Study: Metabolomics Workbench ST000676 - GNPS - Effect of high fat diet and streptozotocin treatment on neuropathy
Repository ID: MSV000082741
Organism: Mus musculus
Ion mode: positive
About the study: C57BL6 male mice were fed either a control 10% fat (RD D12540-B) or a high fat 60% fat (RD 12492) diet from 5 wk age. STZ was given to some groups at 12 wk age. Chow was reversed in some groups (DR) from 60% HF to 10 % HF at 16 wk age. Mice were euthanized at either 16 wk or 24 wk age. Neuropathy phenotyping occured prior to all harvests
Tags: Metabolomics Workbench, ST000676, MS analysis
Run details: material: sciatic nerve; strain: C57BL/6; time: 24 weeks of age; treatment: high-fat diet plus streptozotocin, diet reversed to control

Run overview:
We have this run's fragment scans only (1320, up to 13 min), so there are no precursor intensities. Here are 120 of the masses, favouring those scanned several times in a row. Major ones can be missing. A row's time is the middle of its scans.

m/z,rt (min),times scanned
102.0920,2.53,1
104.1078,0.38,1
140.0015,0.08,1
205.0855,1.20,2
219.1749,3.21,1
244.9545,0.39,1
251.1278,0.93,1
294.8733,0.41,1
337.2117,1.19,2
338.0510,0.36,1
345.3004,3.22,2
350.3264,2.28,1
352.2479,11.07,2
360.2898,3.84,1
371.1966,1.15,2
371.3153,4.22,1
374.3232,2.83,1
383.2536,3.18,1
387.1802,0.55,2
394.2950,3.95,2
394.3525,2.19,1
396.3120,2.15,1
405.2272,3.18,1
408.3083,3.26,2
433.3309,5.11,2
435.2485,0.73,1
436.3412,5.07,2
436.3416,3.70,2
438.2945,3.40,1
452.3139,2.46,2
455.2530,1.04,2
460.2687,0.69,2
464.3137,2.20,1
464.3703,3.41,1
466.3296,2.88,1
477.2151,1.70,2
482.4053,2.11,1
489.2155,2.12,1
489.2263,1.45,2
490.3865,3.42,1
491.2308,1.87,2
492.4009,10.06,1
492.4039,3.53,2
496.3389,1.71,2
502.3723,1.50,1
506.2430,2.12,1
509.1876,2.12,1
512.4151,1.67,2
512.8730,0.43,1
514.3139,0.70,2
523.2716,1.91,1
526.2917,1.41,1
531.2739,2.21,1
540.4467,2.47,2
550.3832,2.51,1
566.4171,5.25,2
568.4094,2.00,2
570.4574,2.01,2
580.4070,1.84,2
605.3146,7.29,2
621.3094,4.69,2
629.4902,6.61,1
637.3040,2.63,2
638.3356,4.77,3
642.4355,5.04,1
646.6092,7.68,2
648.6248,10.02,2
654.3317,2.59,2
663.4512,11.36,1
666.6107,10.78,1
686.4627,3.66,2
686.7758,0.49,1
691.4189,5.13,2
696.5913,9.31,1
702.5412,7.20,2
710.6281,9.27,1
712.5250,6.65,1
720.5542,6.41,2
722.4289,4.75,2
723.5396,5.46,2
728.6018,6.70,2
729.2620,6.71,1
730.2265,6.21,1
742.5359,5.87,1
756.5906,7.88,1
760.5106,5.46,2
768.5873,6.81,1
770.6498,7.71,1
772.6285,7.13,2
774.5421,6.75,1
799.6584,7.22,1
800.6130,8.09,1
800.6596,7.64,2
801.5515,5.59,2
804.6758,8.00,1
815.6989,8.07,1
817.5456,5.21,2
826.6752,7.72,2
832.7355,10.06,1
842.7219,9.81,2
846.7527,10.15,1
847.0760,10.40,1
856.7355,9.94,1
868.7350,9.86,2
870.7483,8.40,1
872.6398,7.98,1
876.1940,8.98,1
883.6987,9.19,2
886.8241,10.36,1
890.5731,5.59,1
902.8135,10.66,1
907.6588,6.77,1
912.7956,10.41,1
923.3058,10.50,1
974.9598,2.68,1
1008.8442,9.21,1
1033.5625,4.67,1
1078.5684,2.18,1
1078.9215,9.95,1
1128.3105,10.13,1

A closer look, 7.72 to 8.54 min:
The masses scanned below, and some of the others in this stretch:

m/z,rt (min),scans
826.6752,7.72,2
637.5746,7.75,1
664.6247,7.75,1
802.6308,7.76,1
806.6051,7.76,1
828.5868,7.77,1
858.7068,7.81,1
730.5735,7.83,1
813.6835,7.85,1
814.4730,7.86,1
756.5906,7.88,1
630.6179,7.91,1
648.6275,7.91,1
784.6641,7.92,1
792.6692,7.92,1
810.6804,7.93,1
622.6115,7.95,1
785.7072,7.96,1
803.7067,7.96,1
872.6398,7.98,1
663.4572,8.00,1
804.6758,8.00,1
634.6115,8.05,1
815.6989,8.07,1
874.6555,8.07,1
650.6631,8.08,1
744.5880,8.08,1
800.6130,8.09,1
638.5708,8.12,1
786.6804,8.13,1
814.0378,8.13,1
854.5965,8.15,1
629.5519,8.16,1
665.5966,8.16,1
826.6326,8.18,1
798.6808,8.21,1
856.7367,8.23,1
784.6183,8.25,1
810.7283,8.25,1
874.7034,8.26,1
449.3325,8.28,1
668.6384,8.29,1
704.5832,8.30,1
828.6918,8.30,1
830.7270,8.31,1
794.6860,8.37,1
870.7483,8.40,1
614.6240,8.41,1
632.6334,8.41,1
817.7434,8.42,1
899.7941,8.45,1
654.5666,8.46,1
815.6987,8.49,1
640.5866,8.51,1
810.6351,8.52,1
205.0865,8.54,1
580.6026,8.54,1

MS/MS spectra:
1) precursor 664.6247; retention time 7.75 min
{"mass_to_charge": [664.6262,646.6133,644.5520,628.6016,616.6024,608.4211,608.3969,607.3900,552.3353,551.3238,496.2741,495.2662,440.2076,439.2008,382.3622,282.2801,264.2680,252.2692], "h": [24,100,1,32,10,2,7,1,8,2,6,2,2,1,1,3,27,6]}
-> Tentatively the lipid Cer 42:2;O3 (C42H81NO4, [M+H]+).
Annotated peaks: 664.6262: precursor; 646.6133: C42H80NO3+ (loss of H2O); 628.6016: C42H78NO2+ (loss of 2 H2O); 616.6024: C41H78NO2+ (loss of CH4O2); 264.2680: C18H34N+; 252.2692: C17H34N+

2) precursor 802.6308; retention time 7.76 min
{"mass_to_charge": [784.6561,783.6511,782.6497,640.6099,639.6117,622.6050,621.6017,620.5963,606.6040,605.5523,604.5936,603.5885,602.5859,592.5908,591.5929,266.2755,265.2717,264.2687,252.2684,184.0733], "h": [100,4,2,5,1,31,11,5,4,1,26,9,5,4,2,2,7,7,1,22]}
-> Ion formula probably C45H89NO8P+. A better scan would help confirm this.

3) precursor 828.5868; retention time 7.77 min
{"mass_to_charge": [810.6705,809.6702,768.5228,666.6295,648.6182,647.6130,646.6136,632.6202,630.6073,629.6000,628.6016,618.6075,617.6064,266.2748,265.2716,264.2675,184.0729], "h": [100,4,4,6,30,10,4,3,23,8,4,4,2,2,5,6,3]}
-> Ion formula C47H84NNaO7P+; adduct and structure open. This ion alone may not settle the call.

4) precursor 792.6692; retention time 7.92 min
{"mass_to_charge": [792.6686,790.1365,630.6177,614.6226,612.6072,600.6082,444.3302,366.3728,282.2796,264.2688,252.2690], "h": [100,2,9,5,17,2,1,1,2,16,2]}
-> Ion formula probably C48H90NO7+.
Annotated peaks: 792.6686: precursor; 630.6177: C42H80NO2+; 614.6226: C42H80NO+; 612.6072: C42H78NO+; 600.6082: C41H78NO+; 444.3302: C24H46NO6+; 282.2796: C18H36NO+; 264.2688: C18H34N+; 252.2690: C17H34N+

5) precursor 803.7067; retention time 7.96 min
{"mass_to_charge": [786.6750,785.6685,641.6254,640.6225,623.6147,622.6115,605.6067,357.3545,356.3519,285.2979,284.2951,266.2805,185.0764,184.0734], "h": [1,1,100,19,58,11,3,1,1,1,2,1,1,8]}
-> Likely the lipid HexCer 40:0;O2 (C46H91NO8, [M+NH4]+).
Annotated peaks: 641.6254: C44H81O2+; 640.6225: C40H82NO4+; 623.6147: C44H79O+; 622.6115: C40H80NO3+

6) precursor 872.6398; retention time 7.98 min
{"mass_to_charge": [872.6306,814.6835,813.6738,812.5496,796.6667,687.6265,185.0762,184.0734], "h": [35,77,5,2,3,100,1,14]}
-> [M+H]+ of PS 42:2, C48H90NO10P (rule-based lipid annotation).
Annotated peaks: 872.6306: precursor; 687.6265: C45H83O4+

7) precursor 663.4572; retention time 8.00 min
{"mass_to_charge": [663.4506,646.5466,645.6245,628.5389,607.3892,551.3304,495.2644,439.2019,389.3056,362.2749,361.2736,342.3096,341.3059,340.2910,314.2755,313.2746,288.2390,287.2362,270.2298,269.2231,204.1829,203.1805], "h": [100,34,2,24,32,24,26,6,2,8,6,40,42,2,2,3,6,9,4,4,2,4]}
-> Ion formula probably C42H64O4P+.

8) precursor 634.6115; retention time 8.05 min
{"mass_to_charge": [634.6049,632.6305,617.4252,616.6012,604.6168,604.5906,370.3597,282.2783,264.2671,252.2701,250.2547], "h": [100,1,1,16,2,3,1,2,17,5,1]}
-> The fragments point to ceramide: Cer 18:1;O2/23:1, C41H79NO3, [M+H]+.
Annotated peaks: 616.6012: C41H78NO2+ (loss of H2O); 282.2783: C18H36NO+; 264.2671: C18H34N+; 252.2701: C17H34N+; 250.2547: C17H32N+

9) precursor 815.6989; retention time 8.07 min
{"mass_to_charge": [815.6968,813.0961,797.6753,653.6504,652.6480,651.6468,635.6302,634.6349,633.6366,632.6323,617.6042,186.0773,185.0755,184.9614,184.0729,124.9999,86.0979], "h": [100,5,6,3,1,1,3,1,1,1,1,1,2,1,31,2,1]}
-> Level 3: SM 42:1;O2 | C47H95N2O6P | [M+H]+.
Annotated peaks: 815.6968: precursor; 184.0729: C5H15NO4P+; 124.9999: C2H6O4P+

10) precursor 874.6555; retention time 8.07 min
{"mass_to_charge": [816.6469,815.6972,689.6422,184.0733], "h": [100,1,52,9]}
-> C48H93NO10P+; most likely C48H92NO10P as [M+H]+. No structure assigned.
Annotated peaks: 816.6469: C46H91NO8P+ (loss of C2H2O2); 689.6422: C45H85O4+; 184.0733: C5H15NO4P+

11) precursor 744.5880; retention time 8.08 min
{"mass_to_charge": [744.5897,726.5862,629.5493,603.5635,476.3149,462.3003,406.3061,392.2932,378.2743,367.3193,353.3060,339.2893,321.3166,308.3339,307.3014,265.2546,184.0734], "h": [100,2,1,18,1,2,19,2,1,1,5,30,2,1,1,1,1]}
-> C42H83NO7P+; most likely C42H82NO7P as [M+H]+. No structure assigned. Class: Glycerophospholipids.
Annotated peaks: 744.5897: precursor; 462.3003: C23H45NO6P+; 406.3061: C21H45NO4P+; 367.3193: C23H43O3+; 353.3060: C22H41O3+; 339.2893: C21H39O3+; 321.3166: C22H41O+; 184.0734: C5H15NO4P+

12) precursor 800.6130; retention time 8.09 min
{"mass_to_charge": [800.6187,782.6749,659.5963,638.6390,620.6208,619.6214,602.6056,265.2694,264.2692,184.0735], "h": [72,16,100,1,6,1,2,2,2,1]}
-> PE 40:2, C45H86NO8P, [M+H]+; phosphatidylethanolamine by its class-specific fragments. Only the total of carbons and double bonds is known.
Annotated peaks: 800.6187: precursor; 659.5963: C43H79O4+

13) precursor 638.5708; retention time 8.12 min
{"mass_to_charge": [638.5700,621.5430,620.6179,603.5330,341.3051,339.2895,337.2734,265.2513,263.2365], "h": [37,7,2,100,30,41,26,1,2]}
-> [M+NH4]+ of DG 36:2, C39H72O5 (rule-based lipid annotation).
Annotated peaks: 638.5700: precursor; 621.5430: C39H73O5+ (loss of NH3); 603.5330: C39H71O4+ (loss of H2O + NH3); 341.3051: C21H41O3+; 339.2895: C21H39O3+; 337.2734: C21H37O3+

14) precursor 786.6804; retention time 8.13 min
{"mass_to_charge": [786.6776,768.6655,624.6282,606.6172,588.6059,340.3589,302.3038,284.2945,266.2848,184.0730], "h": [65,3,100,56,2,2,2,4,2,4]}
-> C46H91NO8, seen as [M+H]+: HexCer 40:0;O2.
Annotated peaks: 786.6776: precursor; 624.6282: C40H82NO3+; 606.6172: C40H80NO2+; 340.3589: C22H46NO+; 302.3038: C18H40NO2+; 284.2945: C18H38NO+; 266.2848: C18H36N+

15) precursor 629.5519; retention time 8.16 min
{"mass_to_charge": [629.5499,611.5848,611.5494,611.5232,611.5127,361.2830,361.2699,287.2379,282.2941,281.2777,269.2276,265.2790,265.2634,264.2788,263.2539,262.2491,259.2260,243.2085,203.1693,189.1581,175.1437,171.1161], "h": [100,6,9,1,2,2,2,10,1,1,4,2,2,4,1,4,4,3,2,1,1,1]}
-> Ion formula probably C41H73O4+. A better scan would help confirm this.

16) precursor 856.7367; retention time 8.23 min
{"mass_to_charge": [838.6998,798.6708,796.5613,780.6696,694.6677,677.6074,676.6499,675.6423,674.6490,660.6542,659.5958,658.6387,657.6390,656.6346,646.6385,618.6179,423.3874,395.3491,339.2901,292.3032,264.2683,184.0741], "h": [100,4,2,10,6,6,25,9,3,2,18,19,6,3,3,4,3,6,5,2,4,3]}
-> Ion formula probably C54H98NO6+. A better scan would help confirm this.
Annotated peaks: 838.6998: C54H94O6+•; 694.6677: C44H88NO4+; 677.6074: C43H81O5+; 676.6499: C48H84O+•; 675.6423: C48H83O+; 659.5958: C43H79O4+; 658.6387: C40H84NO5+; 657.6390: C41H85O5+; 339.2901: C21H39O3+

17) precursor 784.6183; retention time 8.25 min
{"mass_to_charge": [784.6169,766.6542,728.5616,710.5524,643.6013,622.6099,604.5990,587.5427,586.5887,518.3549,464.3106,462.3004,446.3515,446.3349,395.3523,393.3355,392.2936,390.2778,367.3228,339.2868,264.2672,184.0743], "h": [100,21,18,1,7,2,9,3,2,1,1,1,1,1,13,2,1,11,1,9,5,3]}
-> Ion formula C45H87NO7P+; adduct and structure open.
Annotated peaks: 784.6169: precursor; 728.5616: C41H79NO7P+ (loss of C4H8); 710.5524: C41H77NO6P+ (loss of C4H10O); 643.6013: C43H79O3+; 587.5427: C39H71O3+; 586.5887: C40H76NO+; 462.3004: C23H45NO6P+; 395.3523: C25H47O3+; 393.3355: C25H45O3+; 264.2672: C18H34N+; 184.0743: C5H15NO4P+

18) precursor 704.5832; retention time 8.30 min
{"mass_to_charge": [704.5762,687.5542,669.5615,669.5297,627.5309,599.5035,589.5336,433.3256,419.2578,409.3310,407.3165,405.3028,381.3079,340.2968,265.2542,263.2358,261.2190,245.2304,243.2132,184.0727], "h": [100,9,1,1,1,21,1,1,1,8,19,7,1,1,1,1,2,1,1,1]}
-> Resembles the [M+NH4]+ spectrum of DG 36:4 (m/z 634.5405); the precursor differs by +C4H6O. So [M+NH4]+ of C43H74O6. The link is tentative.
Annotated peaks: 704.5762: precursor; 687.5542: C43H75O6+ (loss of NH3); 599.5035: C39H67O4+; 409.3310: C25H45O4+; 407.3165: C25H43O4+; 405.3028: C25H41O4+; 265.2542: C18H33O+; 263.2358: C18H31O+

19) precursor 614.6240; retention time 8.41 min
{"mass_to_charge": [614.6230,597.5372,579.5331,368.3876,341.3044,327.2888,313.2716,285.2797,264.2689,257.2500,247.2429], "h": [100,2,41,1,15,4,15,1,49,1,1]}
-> Tentatively the lipid Cer 42:1;O2 (C42H83NO3, [M+H-2H2O]+).

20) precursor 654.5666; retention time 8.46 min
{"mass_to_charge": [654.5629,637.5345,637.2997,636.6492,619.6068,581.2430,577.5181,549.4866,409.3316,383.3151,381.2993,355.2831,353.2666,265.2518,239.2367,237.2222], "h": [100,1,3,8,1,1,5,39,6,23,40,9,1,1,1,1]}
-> C39H76NO6+; most likely C39H72O6 as [M+NH4]+. No structure assigned.
Annotated peaks: 654.5629: precursor; 577.5181: C37H69O4+ (loss of C2H7NO2); 549.4866: C35H65O4+; 409.3316: C25H45O4+; 383.3151: C23H43O4+; 381.2993: C23H41O4+; 355.2831: C21H39O4+

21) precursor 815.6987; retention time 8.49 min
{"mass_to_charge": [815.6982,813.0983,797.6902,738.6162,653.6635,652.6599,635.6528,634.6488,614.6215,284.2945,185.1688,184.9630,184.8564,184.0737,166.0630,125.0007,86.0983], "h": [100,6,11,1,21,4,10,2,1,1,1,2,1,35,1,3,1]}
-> [M+H]+ of SM 42:1;O2, C47H95N2O6P (rule-based lipid annotation).
Annotated peaks: 815.6982: precursor; 797.6902: C47H94N2O5P+ (loss of H2O); 653.6635: C46H85O+; 652.6599: C42H86NO3+; 635.6528: C46H83+; 634.6488: C42H84NO2+; 184.0737: C5H15NO4P+; 125.0007: C2H6O4P+

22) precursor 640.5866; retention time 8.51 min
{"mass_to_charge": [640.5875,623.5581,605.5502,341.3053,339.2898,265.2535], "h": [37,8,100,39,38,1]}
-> [M+NH4]+ of DG 18:0_18:1, C39H74O5 (rule-based lipid annotation).
Annotated peaks: 640.5875: precursor; 623.5581: C39H75O5+ (loss of NH3); 605.5502: C39H73O4+ (loss of H2O + NH3); 341.3053: C21H41O3+; 339.2898: C21H39O3+

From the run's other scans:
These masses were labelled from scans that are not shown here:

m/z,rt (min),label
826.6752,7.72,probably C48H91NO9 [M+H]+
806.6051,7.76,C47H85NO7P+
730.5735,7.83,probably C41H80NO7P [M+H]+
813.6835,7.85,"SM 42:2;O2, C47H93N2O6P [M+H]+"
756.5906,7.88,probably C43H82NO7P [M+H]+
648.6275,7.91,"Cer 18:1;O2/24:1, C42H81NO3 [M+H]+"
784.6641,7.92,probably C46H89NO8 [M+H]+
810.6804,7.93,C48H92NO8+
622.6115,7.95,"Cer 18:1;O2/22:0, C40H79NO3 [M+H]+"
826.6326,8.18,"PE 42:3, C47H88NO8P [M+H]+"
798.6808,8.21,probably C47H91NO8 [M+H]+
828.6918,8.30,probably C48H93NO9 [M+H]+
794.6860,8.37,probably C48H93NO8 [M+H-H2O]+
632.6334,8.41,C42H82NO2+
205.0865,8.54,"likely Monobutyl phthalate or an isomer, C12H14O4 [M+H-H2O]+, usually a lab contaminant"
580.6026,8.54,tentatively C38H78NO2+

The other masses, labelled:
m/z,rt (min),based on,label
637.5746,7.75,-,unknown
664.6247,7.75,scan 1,"tentatively Cer 42:2;O3, C42H81NO4 [M+H]+"
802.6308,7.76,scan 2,tentatively C45H89NO8P+
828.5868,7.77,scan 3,probably C47H84NNaO7P+
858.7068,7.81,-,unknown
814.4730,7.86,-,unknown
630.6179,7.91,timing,probably [M+H-H2O]+ of the molecule that gives 648.6275 (Cer 18:1;O2/24:1)
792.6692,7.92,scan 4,tentatively C48H90NO7+
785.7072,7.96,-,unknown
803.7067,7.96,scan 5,"likely HexCer 40:0;O2, C46H91NO8 [M+NH4]+"
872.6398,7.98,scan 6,"PS 42:2, C48H90NO10P [M+H]+"
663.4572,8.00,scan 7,tentatively C42H64O4P+
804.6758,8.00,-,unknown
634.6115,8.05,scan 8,"Cer 18:1;O2/23:1, C41H79NO3 [M+H]+"
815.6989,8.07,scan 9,"SM 42:1;O2, C47H95N2O6P [M+H]+"
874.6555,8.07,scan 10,probably C48H92NO10P [M+H]+
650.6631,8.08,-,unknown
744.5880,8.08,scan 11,probably C42H82NO7P [M+H]+
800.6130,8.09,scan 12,"PE 40:2, C45H86NO8P [M+H]+"
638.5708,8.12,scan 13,"DG 36:2, C39H72O5 [M+NH4]+"
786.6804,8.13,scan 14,"putatively HexCer 40:0;O2, C46H91NO8 [M+H]+"
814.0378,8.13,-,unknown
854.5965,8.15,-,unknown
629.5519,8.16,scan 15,tentatively C41H73O4+
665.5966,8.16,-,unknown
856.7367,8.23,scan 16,tentatively C54H98NO6+
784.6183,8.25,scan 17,C45H87NO7P+
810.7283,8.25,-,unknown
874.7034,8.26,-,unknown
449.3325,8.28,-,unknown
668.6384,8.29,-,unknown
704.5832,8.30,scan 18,probably C43H74O6 [M+NH4]+
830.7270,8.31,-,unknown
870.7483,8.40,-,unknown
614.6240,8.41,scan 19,"tentatively Cer 42:1;O2, C42H83NO3 [M+H-2H2O]+"
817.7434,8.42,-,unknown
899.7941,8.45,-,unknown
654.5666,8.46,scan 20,probably C39H72O6 [M+NH4]+
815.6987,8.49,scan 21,"SM 42:1;O2, C47H95N2O6P [M+H]+"
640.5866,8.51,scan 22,"DG 18:0_18:1, C39H74O5 [M+NH4]+"
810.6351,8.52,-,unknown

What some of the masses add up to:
- At 7.91 min, 2 masses probably come from one molecule, Cer 18:1;O2/24:1 (C42H81NO3): 648.6275 [M+H]+ and 630.6179 [M+H-H2O]+.